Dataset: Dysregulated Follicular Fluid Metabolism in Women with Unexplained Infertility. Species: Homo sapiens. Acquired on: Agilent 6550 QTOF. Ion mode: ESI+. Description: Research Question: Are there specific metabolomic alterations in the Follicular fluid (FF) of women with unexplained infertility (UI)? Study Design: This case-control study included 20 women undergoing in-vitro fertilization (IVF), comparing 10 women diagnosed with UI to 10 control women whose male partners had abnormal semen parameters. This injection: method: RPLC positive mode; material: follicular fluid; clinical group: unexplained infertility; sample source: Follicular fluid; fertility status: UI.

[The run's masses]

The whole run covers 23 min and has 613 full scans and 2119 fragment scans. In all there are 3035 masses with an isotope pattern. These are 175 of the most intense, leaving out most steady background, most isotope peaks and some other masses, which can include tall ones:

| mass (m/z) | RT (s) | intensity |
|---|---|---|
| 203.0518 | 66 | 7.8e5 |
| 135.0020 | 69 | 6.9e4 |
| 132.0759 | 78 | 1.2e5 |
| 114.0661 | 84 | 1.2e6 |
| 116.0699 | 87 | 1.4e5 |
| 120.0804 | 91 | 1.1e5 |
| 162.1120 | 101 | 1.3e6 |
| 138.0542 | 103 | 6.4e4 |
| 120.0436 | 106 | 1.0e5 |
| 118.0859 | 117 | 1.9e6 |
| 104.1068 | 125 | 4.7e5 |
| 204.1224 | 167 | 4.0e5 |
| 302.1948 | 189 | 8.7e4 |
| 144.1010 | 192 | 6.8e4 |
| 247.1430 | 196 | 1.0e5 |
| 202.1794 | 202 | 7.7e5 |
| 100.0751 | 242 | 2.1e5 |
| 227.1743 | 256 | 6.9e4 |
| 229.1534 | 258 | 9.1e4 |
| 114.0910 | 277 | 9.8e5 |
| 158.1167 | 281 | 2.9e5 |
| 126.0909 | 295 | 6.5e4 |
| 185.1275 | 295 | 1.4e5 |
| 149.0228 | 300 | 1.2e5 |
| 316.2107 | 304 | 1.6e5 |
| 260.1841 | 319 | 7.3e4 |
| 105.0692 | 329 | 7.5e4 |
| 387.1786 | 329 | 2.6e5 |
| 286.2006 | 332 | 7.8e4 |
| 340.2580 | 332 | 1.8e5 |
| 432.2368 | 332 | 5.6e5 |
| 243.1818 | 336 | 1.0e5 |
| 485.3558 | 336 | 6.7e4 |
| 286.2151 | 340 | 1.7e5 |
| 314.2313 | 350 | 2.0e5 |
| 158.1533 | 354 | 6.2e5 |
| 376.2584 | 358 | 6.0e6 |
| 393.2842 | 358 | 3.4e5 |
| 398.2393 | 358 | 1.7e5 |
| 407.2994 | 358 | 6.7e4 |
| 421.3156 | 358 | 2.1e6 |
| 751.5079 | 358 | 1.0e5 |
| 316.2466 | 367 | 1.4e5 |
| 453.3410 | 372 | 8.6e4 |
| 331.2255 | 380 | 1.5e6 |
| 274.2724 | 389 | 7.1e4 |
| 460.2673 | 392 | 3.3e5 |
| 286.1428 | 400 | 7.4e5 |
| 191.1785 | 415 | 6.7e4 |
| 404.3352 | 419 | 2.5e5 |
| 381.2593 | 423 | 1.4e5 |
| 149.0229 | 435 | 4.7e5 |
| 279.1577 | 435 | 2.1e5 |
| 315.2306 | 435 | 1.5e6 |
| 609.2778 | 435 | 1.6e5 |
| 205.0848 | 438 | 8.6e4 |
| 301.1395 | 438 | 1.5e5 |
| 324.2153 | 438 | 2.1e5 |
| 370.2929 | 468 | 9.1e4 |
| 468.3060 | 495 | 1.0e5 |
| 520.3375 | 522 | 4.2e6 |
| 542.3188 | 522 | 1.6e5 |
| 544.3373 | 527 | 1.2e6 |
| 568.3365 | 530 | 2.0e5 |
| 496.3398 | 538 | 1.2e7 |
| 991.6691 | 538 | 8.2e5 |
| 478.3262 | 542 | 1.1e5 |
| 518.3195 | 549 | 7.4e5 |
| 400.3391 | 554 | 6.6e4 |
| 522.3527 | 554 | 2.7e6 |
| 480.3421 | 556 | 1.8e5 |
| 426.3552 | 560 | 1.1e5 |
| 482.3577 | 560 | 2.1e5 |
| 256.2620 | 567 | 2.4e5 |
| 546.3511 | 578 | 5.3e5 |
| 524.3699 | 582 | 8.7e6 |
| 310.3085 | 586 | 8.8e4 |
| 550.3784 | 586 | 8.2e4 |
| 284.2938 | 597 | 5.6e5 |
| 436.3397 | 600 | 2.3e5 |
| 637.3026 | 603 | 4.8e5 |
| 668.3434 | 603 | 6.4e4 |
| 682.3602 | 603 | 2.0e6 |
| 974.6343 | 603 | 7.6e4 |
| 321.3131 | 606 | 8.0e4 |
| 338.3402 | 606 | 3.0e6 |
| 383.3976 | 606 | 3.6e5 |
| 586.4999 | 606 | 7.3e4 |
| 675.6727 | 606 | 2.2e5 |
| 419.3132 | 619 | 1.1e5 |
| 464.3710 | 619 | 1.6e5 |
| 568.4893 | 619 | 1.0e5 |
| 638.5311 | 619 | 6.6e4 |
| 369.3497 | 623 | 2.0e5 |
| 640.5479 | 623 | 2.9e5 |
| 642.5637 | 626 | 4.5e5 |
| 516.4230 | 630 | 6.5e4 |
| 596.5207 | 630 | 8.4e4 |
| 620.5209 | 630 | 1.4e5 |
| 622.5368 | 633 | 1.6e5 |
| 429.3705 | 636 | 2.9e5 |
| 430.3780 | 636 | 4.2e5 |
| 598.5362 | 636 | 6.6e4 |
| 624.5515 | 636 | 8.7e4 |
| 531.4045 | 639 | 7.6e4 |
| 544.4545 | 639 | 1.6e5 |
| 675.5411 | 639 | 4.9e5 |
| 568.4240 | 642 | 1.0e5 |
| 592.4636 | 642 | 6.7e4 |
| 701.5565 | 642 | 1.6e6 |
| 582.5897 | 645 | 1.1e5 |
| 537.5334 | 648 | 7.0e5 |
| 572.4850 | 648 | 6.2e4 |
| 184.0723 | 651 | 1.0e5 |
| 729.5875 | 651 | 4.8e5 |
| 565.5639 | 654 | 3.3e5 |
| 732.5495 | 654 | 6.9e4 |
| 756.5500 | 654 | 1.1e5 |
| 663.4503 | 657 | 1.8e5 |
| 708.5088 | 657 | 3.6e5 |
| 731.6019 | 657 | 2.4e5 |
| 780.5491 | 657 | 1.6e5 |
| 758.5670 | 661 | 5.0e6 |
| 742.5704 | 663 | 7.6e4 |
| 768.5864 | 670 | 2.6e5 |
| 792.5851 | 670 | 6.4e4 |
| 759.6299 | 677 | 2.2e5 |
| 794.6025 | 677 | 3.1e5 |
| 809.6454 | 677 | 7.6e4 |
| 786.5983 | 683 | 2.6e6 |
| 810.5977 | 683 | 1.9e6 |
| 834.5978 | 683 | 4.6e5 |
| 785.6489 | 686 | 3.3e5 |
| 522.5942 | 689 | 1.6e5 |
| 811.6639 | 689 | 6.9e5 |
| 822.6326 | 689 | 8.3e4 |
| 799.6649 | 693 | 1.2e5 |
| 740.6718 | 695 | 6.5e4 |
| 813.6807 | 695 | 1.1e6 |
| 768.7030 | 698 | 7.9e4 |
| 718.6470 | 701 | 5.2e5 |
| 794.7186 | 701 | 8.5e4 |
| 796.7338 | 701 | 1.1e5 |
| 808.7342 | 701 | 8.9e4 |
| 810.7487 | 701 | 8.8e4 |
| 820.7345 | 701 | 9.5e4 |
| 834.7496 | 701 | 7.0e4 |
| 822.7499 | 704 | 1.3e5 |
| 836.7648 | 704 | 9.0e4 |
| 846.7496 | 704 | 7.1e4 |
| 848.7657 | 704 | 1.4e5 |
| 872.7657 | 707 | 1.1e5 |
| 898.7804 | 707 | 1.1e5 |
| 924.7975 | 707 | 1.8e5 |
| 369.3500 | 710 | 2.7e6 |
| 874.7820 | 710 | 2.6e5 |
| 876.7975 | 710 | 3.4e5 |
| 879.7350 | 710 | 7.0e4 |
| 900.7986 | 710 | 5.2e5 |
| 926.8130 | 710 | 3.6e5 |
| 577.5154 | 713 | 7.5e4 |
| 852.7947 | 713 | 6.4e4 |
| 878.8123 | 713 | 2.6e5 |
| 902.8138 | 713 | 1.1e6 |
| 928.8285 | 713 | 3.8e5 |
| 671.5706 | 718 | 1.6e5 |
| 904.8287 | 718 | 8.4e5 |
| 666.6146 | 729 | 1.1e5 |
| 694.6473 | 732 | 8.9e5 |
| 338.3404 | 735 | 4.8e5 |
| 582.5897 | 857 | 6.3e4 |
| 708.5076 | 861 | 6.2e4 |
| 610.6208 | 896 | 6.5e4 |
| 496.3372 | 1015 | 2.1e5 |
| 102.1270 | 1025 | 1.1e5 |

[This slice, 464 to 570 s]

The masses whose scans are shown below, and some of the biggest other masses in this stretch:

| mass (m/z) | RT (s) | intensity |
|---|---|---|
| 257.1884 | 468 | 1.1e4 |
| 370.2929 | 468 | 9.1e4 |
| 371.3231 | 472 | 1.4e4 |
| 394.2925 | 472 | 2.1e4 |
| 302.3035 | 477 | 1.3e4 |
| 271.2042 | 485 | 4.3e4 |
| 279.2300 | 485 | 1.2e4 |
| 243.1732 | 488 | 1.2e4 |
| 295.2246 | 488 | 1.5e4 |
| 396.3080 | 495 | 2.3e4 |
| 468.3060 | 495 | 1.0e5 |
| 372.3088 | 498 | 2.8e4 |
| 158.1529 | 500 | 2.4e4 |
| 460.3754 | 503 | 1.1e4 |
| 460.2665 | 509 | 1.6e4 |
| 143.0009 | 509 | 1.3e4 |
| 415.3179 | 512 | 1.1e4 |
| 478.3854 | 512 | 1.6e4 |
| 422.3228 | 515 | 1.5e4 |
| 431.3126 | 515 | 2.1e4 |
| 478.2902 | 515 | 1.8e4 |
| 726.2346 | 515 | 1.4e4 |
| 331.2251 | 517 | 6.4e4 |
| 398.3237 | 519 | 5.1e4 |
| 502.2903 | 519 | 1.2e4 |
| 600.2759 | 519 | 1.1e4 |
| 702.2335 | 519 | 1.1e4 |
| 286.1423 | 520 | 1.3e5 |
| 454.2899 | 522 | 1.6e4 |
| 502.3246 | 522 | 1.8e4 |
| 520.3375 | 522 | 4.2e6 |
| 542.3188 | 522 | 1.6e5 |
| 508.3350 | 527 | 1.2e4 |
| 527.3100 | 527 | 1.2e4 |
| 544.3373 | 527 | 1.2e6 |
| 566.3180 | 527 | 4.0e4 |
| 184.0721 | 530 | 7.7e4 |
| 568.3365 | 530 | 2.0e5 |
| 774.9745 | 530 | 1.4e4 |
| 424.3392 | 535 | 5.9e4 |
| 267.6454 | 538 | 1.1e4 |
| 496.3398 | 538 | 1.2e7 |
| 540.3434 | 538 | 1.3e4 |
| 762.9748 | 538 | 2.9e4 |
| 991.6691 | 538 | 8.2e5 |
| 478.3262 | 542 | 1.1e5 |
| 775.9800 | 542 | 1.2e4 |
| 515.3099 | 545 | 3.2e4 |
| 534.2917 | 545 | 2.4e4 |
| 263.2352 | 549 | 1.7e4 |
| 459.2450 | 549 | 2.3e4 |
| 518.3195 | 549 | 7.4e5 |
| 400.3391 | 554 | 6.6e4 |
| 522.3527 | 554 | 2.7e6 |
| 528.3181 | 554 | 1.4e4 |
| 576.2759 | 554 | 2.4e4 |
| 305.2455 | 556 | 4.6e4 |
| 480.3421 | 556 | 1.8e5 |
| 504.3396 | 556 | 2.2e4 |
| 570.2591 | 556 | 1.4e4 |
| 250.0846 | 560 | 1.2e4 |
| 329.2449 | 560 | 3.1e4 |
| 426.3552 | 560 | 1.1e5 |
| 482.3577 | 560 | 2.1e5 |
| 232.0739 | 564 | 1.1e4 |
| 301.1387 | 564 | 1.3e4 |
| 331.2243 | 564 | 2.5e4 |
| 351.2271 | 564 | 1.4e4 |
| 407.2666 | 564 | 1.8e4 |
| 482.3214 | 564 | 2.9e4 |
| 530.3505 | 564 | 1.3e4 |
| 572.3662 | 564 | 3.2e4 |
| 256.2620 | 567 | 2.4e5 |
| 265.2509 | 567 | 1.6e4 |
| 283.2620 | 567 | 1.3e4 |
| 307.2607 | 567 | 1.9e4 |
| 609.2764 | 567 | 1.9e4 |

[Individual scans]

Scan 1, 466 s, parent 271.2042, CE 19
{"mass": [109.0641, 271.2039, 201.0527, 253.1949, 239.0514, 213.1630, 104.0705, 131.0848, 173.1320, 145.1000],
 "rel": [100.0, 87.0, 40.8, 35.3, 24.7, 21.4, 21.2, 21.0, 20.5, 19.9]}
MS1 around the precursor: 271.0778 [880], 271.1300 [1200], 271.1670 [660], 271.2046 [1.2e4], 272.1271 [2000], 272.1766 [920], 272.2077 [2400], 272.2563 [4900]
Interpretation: The ion is C19H27O+. (p = 0.99).
Possible structures (probability):
Normethandrone, CC1(O)CCC2C3CCC4=CC(=O)CCC4C3CCC21C as [M+H-H2O]+ (0.10)
CCC12CC=CC1C1CCC3=CC(=O)CCC3C1CC2 as [M+H]+ (0.07)
C=C1CCC2C3CCC4=CC(=O)CCC4C3CCC12C as [M+H]+ (0.07)
Androstadienoned, CC12C=CCC1C1CCC3=CC(=O)CCC3(C)C1CC2 as [M+H]+ (0.03)
something else (0.73)

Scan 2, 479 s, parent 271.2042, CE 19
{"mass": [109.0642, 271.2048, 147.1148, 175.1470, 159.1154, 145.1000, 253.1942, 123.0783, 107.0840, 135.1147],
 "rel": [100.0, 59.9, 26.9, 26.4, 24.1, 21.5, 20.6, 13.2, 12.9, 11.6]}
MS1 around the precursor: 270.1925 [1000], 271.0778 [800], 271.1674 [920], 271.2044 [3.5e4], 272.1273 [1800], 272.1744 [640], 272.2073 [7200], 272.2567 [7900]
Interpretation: Assigned ions: 175.1470 C13H19+, 159.1154 C12H15+, 145.1000 C11H13+, 109.0642 C7H9O+. The ion is C19H27O+. (p = 1.00).
Possible structures for C19H26O [M+H]+ (probability):
Androstadienoned, CC12C=CCC1C1CCC3=CC(=O)CCC3(C)C1CC2 (0.08)
CC12CCC(=O)C=C1CCC1C2CCC23CC2CCC13 (0.05)
CC1CC=C2C1CCC1C2CCC2=CC(=O)CCC21C (0.05)
something else (0.82)

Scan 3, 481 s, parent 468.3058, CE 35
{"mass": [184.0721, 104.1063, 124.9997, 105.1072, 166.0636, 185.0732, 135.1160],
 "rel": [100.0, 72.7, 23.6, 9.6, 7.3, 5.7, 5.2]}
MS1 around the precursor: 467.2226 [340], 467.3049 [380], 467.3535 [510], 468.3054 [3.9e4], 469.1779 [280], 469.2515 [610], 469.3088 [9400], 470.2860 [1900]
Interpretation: Fragments: 184.0721 C5H15NO4P+, 166.0636 C12H8N+, 124.9997 C2H6O4P+, 104.1063 C5H14NO+. LPC 14:0, C22H46NO7P, [M+H]+; lysophosphatidylcholine by its class-specific fragments. Branching and the place of the chain on the backbone are not determined.

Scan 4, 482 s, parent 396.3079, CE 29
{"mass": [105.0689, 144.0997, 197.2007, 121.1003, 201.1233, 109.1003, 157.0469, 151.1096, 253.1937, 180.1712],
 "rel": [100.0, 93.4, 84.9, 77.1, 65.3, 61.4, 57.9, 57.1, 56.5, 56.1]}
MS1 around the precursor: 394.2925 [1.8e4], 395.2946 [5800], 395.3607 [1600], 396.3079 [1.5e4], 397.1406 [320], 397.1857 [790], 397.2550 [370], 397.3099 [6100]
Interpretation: Low-mass fragments fit 121.1003 C9H13+, 109.1003 C8H13+, 105.0689 C8H9+. Formula: undetermined. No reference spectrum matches.

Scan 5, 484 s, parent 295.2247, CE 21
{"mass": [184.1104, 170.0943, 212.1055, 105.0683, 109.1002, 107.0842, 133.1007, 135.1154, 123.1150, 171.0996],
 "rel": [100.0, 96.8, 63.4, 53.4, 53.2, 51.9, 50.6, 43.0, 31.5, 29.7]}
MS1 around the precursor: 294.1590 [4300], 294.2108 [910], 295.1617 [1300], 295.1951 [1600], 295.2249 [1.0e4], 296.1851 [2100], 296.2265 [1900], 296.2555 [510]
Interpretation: Low-mass fragments fit 135.1154 C10H15+, 133.1007 C10H13+, 109.1002 C8H13+. Formula: undetermined. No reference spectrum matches.

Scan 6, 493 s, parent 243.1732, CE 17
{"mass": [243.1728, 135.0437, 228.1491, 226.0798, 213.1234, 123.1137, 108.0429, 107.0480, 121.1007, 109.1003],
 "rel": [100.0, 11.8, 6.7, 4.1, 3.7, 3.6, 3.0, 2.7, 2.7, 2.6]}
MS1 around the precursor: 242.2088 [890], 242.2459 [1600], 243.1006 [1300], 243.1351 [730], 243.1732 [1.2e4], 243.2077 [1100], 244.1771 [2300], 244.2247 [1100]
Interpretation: Low-mass fragments fit 121.1007 C9H13+, 109.1003 C8H13+. Formula: undetermined. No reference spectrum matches.

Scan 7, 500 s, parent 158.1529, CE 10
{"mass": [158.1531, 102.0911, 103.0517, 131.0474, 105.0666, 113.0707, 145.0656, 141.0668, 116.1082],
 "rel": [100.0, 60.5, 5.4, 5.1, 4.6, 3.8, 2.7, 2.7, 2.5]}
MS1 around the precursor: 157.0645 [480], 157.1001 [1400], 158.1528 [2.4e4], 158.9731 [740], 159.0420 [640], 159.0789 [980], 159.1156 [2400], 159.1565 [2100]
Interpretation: Precursor loses C4H8 to 102.0911. Best ion formula, uncertain: C9H20NO+. This spectrum alone may not be enough to confirm it. (p = 0.84)

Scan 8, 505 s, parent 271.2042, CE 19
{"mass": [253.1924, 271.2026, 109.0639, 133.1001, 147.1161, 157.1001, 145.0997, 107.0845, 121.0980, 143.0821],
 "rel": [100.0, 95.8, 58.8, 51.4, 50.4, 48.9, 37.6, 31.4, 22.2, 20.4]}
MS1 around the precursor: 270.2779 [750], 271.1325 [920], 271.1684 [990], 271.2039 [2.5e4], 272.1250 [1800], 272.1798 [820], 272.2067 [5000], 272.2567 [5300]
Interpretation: Precursor loses H2O to 253.1924. Fragment formulas: 157.1001 C12H13+, 147.1161 C11H15+, 133.1001 C10H13+, 109.0639 C7H9O+. The ion is C19H27O+. (p = 1.00).
Possible structures for C19H26O [M+H]+ (probability):
Androstadienoned, CC12C=CCC1C1CCC3=CC(=O)CCC3(C)C1CC2 (0.08)
CC12CCC(=O)C=C1CCC1C2CCC23CC2CCC13 (0.05)
CC1CC=C2C1CCC1C2CCC2=CC(=O)CCC21C (0.05)
something else (0.82)

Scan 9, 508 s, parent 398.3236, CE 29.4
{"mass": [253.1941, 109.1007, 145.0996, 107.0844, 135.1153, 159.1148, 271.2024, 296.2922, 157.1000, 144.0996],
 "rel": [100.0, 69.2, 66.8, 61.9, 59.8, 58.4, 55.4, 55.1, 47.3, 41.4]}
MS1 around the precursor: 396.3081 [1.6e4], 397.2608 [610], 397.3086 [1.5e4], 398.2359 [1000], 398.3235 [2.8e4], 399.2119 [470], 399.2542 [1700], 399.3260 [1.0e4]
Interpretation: Low-mass fragments fit 157.1000 C12H13+, 109.1007 C8H13+, 107.0844 C8H11+. Formula: undetermined. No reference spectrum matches.

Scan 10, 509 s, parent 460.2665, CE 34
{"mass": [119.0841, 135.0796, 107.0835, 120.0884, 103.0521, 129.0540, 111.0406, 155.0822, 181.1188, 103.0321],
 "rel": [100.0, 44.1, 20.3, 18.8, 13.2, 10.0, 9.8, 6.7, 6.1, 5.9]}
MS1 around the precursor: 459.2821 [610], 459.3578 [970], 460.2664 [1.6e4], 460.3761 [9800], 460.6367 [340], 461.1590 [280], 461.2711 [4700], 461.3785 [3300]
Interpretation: The ion is C26H38NO6+. (p = 0.98)

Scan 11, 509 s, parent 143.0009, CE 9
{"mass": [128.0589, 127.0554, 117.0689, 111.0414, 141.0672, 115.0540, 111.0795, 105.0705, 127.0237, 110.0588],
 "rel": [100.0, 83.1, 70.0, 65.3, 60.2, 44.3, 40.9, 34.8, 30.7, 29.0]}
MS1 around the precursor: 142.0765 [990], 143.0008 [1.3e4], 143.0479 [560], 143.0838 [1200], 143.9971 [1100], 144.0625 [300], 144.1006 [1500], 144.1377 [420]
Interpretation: Formula: undetermined. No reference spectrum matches.

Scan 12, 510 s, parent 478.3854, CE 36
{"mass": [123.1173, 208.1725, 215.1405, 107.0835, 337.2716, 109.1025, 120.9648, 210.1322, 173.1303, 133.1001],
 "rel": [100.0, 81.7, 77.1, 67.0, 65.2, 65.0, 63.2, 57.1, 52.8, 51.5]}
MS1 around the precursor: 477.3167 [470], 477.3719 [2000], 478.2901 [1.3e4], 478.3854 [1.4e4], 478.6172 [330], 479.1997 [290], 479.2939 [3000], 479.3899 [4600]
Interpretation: Low-mass fragments fit 133.1001 C10H13+. Formula: undetermined. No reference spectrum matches.

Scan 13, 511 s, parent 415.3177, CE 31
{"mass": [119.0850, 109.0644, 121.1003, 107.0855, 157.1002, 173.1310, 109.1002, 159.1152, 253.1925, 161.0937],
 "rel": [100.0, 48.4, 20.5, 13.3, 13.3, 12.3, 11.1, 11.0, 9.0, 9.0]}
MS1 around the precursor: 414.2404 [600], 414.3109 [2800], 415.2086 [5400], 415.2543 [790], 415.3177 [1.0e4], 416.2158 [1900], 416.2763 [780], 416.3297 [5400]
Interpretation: C27H43O3+; most likely C27H42O3 as [M+H]+. No structure assigned. (p = 0.91) Likely class: Steroids and steroid derivatives.

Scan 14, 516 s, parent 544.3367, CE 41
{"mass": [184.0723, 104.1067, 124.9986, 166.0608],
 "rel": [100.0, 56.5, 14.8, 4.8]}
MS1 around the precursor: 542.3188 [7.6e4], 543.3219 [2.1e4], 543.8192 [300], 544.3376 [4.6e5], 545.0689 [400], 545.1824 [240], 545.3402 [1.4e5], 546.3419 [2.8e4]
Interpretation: [M+H]+ of LPC 20:4, C28H50NO7P (rule-based lipid annotation). The chain is known only by its carbons and double bonds.

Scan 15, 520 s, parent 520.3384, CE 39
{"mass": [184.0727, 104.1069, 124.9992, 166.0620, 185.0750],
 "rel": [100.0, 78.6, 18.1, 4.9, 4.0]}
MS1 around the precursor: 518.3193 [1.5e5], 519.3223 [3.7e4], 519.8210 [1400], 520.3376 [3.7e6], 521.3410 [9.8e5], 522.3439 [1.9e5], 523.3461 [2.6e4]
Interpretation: lysophosphatidylcholine; LPC 18:2; C26H50NO7P; [M+H]+.

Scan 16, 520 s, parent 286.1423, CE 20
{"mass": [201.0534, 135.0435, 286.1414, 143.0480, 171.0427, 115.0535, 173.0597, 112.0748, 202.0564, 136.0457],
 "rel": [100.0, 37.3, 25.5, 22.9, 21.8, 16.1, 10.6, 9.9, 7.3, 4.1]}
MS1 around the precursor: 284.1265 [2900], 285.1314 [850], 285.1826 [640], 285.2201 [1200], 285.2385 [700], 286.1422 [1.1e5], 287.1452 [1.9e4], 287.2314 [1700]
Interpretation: Fragments: 201.0534 C12H9O3+, 135.0435 C8H7O2+. [M+H]+ of Piperine (C17H19NO3); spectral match. O=C(C=CC=Cc1ccc2c(c1)OCO2)N1CCCCC1. Compound class: Alkaloids and derivatives.

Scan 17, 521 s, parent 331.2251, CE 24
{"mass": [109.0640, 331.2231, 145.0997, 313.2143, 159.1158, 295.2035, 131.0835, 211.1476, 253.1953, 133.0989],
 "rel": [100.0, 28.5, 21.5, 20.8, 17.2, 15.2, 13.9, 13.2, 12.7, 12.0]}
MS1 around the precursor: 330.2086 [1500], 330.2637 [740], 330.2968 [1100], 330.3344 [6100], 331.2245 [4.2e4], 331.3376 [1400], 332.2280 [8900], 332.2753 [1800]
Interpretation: Precursor loses H2O to 313.2143, 2 H2O to 295.2035. Fragments: 313.2143 C21H29O2+, 159.1158 C12H15+, 145.0997 C11H13+, 109.0640 C7H9O+. [M+H]+ of C21H30O3; probably hydroxyprogesterone, CC(=O)C1(O)CCC2C3CCC4=CC(=O)CCC4(C)C3CCC21C or a near isomer. (p = 0.80). Likely class: Steroids and steroid derivatives.
Possible structures for C21H30O3 [M+H]+ (probability):
hydroxyprogesterone, CC(=O)C1(O)CCC2C3CCC4=CC(=O)CCC4(C)C3CCC21C (0.44)
21-hydroxyprogesterone64-85-7, CC12CCC(=O)C=C1CCC1C2CCC2(C)C(C(=O)CO)CCC12 (0.12)
16alpha-hydroxyprogesterone, CC(=O)C1C(O)CC2C3CCC4=CC(=O)CCC4(C)C3CCC21C (0.12)
CC12CCC(=O)C=C1CCC1C2CCC2(C)C1CCC21OC1(C)O (0.06)
CC(=O)C1(O)CCC2C3CCC4=CC(=O)CCC4C3C(C)CC21C (0.05)
something else (0.21)

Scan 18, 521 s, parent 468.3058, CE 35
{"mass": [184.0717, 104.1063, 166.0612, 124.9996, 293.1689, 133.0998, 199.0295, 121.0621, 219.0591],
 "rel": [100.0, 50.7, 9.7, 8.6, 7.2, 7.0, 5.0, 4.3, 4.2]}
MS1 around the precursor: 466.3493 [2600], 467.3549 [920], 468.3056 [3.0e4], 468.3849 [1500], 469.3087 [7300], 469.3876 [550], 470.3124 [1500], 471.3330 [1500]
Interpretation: Peaks explained: 184.0717 C5H15NO4P+, 166.0612 C5H13NO3P+, 133.0998 C10H13+, 124.9996 C2H6O4P+, 104.1063 C5H14NO+. Lipid: LPC 14:0 (C22H46NO7P, [M+H]+).

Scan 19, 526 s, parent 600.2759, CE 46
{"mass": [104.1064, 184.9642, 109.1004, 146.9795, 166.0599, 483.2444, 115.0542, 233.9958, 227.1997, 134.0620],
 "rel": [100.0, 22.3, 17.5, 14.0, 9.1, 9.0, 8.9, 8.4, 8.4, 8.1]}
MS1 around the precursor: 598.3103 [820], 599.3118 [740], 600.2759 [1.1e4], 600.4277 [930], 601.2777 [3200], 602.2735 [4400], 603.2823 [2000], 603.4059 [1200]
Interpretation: Low-mass fragments fit 109.1004 C8H13+, 104.1064 C5H14NO+. Formula: undetermined. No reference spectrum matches.

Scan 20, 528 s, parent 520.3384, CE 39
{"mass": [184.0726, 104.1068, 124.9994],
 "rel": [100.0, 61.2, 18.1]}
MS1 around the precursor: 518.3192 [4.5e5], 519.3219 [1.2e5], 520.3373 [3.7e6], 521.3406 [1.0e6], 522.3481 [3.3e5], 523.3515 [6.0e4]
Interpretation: C26H51NO7P+; most likely C26H50NO7P as [M+H]+. No structure assigned. (p = 0.96) Likely class: Glycerophospholipids.

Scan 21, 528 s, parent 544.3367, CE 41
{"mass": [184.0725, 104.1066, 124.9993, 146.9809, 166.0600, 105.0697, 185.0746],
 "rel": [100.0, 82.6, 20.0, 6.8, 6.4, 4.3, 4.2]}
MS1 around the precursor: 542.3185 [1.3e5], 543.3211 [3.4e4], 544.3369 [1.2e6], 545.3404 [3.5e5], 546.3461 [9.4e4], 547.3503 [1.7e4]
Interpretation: Assigned ions: 184.0725 C5H15NO4P+, 124.9993 C2H6O4P+, 105.0697 C8H9+, 104.1066 C5H14NO+. Likely the lipid LPC 20:4 (C28H50NO7P, [M+H]+). (p = 0.78)

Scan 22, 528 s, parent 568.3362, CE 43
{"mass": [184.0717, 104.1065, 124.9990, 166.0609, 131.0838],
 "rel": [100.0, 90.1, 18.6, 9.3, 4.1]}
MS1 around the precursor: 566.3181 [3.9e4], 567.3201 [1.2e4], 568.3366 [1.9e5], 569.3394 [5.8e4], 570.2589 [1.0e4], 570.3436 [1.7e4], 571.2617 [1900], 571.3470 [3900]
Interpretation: Peaks explained: 184.0717 C5H15NO4P+, 166.0609 C5H13NO3P+, 124.9990 C2H6O4P+, 104.1065 C5H14NO+. lysophosphatidylcholine; LPC 22:6; C30H50NO7P; [M+H]+. The chain is known only by its carbons and double bonds.

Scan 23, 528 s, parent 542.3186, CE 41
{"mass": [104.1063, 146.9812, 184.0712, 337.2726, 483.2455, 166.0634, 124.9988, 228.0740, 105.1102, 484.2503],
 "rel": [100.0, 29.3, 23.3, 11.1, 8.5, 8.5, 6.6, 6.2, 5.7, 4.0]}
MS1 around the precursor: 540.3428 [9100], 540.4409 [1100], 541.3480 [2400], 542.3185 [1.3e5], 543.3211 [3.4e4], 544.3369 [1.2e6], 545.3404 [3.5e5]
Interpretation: Elutes with scan 15, and the two masses fit one molecule, C26H50NO7P, as [M+H]+ there and [M+Na]+ here. Peaks explained: 146.9812 C2H5NaO4P+, 104.1063 C5H14NO+. Tentatively the lipid LPC 18:2 (C26H50NO7P, [M+Na]+). (p = 0.51)

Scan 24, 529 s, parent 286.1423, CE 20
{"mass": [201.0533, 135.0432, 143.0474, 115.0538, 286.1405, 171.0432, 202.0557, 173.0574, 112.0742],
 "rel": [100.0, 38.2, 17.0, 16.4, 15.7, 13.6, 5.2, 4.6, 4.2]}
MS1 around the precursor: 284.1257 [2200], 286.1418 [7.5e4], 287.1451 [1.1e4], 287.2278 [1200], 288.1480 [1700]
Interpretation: Neutral losses: C5H11N (piperidine) to 201.0533. [M+H]+ of Piperine (C17H19NO3); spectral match. O=C(C=CC=Cc1ccc2c(c1)OCO2)N1CCCCC1. (Alkaloids and derivatives)

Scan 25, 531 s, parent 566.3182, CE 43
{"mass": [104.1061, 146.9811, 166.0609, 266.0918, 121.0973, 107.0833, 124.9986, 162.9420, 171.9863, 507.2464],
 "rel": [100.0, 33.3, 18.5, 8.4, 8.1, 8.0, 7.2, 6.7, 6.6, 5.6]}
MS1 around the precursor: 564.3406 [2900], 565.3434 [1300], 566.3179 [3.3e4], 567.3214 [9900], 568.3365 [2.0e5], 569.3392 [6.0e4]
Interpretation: This mass peaks at the same time as that of scan 14, and together they fit one molecule, C28H50NO7P, as [M+H]+ there and [M+Na]+ here. Likely the lipid LPC 20:4 (C28H50NO7P, [M+Na]+). This ion alone may not settle the call. (p = 0.74)

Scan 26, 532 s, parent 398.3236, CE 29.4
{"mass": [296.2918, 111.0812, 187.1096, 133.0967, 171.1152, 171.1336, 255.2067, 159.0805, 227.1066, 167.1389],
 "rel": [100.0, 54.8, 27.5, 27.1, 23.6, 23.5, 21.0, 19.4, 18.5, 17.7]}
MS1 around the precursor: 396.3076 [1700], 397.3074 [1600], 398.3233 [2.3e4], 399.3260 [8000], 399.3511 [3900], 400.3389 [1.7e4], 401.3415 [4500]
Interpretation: Low-mass fragments fit 171.1152 C13H15+, 133.0967 C5H13N2O2+. Formula: undetermined. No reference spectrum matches.

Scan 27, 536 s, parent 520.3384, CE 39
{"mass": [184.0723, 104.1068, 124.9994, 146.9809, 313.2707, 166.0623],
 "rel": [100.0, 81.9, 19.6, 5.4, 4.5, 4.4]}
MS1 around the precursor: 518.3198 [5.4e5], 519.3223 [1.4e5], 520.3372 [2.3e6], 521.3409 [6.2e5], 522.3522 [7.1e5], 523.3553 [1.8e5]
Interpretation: C26H51NO7P+; most likely C26H50NO7P as [M+H]+. No structure assigned. (p = 0.96) Likely class: Glycerophospholipids.

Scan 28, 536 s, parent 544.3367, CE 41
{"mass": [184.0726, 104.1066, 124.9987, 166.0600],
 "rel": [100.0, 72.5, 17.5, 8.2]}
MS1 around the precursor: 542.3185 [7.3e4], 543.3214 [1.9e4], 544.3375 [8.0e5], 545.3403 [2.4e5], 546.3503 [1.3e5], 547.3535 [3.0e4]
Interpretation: LPC 20:4, C28H50NO7P, [M+H]+; lysophosphatidylcholine by its class-specific fragments. The chain is known only by its carbons and double bonds.

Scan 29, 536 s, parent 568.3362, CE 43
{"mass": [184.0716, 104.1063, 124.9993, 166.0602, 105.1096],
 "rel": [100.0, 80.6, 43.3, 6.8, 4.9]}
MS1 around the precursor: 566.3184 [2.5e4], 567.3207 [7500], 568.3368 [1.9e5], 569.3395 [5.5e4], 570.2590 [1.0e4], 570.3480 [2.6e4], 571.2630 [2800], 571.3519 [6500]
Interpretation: Peaks explained: 184.0716 C5H15NO4P+, 124.9993 C2H6O4P+, 104.1063 C5H14NO+. LPC 22:6, C30H50NO7P, [M+H]+; lysophosphatidylcholine by its class-specific fragments. Double-bond position and branching are not determined.

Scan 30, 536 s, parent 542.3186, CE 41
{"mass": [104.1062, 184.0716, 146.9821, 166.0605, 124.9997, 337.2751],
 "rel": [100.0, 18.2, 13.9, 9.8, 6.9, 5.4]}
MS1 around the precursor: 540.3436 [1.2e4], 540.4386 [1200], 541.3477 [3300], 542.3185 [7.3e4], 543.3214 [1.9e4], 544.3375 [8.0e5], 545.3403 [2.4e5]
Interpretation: This mass peaks at the same time as that of scan 15, and the two masses fit one molecule, C26H50NO7P, as [M+H]+ there and [M+Na]+ here. Tentatively the lipid LPC 18:2 (C26H50NO7P, [M+Na]+). (p = 0.51)

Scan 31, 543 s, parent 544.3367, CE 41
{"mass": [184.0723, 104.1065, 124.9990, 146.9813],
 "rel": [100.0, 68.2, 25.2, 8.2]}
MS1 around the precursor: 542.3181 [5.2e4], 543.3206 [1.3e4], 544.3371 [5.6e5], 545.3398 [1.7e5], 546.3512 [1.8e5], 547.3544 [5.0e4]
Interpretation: The ion is C26H52NNaO7P+. (p = 0.93) Likely class: Glycerophospholipids. This ion alone may not settle the call.

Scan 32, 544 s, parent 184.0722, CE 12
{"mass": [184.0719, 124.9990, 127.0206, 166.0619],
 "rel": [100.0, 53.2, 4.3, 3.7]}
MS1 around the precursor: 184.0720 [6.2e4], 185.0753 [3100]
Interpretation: This mass peaks at the same time as that of scan 14, whose fragments include this mass, so it may be a piece formed before the scan. From this scan alone: Peaks explained: 166.0619 C5H13NO3P+, 124.9990 C2H6O4P+. The ion is C5H15NO4P+. May be an in-source fragment. (p = 1.00)

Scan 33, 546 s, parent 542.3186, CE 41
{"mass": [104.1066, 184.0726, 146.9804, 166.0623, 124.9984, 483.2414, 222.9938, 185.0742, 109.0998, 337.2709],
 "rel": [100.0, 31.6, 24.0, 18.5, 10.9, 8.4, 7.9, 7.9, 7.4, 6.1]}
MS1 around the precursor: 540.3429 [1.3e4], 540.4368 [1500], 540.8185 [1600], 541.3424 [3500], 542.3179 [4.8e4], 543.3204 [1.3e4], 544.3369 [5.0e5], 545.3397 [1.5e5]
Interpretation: This mass peaks at the same time as that of scan 15, and together they fit one molecule, C26H50NO7P, as [M+H]+ there and [M+Na]+ here. Likely the lipid LPC 18:2 (C26H50NO7P, [M+Na]+). (p = 0.77)

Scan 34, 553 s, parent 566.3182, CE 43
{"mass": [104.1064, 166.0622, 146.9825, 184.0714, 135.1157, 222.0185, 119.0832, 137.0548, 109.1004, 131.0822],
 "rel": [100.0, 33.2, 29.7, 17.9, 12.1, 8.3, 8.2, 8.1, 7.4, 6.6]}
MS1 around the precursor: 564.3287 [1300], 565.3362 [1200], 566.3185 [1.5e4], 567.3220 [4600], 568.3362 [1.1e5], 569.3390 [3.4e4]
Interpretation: This mass peaks at the same time as that of scan 14, and the two masses fit one molecule, C28H50NO7P, as [M+H]+ there and [M+Na]+ here. Tentatively the lipid LPC 20:4 (C28H50NO7P, [M+Na]+). (p = 0.58)

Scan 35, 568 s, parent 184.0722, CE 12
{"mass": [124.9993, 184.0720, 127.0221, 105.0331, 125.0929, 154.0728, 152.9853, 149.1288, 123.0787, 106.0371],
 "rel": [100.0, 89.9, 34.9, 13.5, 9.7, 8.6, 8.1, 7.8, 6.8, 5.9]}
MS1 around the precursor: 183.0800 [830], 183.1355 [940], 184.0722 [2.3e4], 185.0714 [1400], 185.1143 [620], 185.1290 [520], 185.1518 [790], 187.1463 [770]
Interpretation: This mass peaks at the same time as that of scan 14, which has this ion among its fragments, so it may be a piece broken off in the ion source. From this scan alone: The ion is C5H15NO4P+. May be an in-source fragment. (p = 0.98)

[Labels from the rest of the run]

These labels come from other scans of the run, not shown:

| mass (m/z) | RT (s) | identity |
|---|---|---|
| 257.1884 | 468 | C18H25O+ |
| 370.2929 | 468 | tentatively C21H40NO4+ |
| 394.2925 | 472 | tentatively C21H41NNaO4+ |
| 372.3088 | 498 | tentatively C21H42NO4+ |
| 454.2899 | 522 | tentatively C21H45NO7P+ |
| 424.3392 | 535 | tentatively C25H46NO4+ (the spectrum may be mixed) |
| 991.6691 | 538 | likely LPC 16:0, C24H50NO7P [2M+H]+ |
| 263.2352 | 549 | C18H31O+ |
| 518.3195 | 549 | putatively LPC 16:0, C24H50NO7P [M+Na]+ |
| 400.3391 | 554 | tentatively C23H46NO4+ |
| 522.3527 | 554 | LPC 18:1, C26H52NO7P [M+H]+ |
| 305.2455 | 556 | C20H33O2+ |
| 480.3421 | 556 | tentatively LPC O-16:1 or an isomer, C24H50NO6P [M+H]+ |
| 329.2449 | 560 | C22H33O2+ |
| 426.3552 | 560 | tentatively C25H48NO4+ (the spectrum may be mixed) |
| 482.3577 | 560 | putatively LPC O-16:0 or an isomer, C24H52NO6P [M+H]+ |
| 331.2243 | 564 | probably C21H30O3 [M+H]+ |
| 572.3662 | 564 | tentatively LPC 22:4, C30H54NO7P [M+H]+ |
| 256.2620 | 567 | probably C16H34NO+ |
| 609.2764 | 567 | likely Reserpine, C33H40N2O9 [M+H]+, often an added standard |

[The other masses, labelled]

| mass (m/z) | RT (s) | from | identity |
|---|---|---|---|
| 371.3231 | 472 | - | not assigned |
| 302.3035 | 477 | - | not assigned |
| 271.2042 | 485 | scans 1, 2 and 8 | C19H27O+ |
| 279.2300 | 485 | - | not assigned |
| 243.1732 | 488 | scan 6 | not assigned |
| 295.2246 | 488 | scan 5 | not assigned |
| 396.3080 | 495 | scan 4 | not assigned |
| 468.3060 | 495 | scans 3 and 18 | LPC 14:0, C22H46NO7P [M+H]+ |
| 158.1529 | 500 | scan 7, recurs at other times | tentatively C9H20NO+ (perhaps background, or a peak's tail) |
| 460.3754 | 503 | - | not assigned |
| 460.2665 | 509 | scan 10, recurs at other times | C26H38NO6+ (perhaps background, or a peak's tail) |
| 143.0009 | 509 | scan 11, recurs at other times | not assigned (perhaps background, or a peak's tail) |
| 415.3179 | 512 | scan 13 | probably C27H42O3 [M+H]+ |
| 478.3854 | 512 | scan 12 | not assigned |
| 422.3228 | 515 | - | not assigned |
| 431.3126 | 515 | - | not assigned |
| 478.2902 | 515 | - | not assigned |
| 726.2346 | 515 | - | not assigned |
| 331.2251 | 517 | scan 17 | likely hydroxyprogesterone or an isomer, C21H30O3 [M+H]+ |
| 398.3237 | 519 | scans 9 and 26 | not assigned |
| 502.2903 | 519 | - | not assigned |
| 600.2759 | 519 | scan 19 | not assigned |
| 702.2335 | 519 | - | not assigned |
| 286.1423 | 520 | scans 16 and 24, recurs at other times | putatively Piperine, C17H19NO3 [M+H]+ (perhaps background, or a peak's tail) |
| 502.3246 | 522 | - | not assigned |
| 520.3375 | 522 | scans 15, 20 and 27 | LPC 18:2, C26H50NO7P [M+H]+ |
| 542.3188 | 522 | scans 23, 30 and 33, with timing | probably [M+Na]+ of the molecule that gives 520.3375 (LPC 18:2) |
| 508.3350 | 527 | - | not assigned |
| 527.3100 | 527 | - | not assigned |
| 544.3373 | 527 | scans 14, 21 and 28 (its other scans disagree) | LPC 20:4, C28H50NO7P [M+H]+ |
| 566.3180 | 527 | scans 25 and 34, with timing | probably [M+Na]+ of the molecule that gives 544.3373 (LPC 20:4) |
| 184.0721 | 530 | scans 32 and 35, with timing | C5H15NO4P+, probably an in-source fragment of the molecule that gives 544.3373 (LPC 20:4) |
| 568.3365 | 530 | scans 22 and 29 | LPC 22:6, C30H50NO7P [M+H]+ |
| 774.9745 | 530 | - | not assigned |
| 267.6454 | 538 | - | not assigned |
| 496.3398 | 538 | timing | probably [M+H]+ of the molecule that gives 991.6691 (likely LPC 16:0) |
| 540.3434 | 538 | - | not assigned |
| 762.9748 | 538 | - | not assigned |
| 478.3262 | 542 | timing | probably [M+H-H2O]+ of the molecule that gives 991.6691 (likely LPC 16:0) |
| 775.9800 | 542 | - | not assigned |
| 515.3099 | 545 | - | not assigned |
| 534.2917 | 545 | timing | probably [M+K]+ of the molecule that gives 518.3195 (putatively LPC 16:0) |
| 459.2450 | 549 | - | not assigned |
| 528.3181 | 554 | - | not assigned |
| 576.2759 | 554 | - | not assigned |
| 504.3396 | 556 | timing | probably [M+Na]+ of the molecule that gives 482.3577 (putatively LPC O-16:0 or an isomer) |
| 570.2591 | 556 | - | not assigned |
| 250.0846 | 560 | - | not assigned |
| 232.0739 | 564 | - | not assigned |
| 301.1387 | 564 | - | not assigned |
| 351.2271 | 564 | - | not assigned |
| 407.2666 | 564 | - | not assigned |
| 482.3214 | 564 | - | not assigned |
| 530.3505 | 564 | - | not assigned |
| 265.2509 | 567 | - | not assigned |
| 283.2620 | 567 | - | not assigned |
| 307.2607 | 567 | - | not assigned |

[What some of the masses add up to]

- At 522 s, 2 masses probably come from one molecule, LPC 18:2 (C26H50NO7P): 520.3375 [M+H]+ and 542.3188 [M+Na]+.
- At 527 s, 3 masses probably come from one molecule, LPC 20:4 (C28H50NO7P): 544.3373 [M+H]+, 566.3180 [M+Na]+ and 184.0721 fragment.
- At 538 s, 3 masses probably come from one molecule, likely LPC 16:0 (C24H50NO7P): 991.6691 [2M+H]+, 496.3398 [M+H]+ and 478.3262 [M+H-H2O]+.
- At 549 s, 2 masses probably come from one molecule, putatively LPC 16:0 (C24H50NO7P): 518.3195 [M+Na]+ and 534.2917 [M+K]+.
- At 560 s, 2 masses probably come from one molecule, putatively LPC O-16:0 or an isomer (C24H52NO6P): 482.3577 [M+H]+ and 504.3396 [M+Na]+.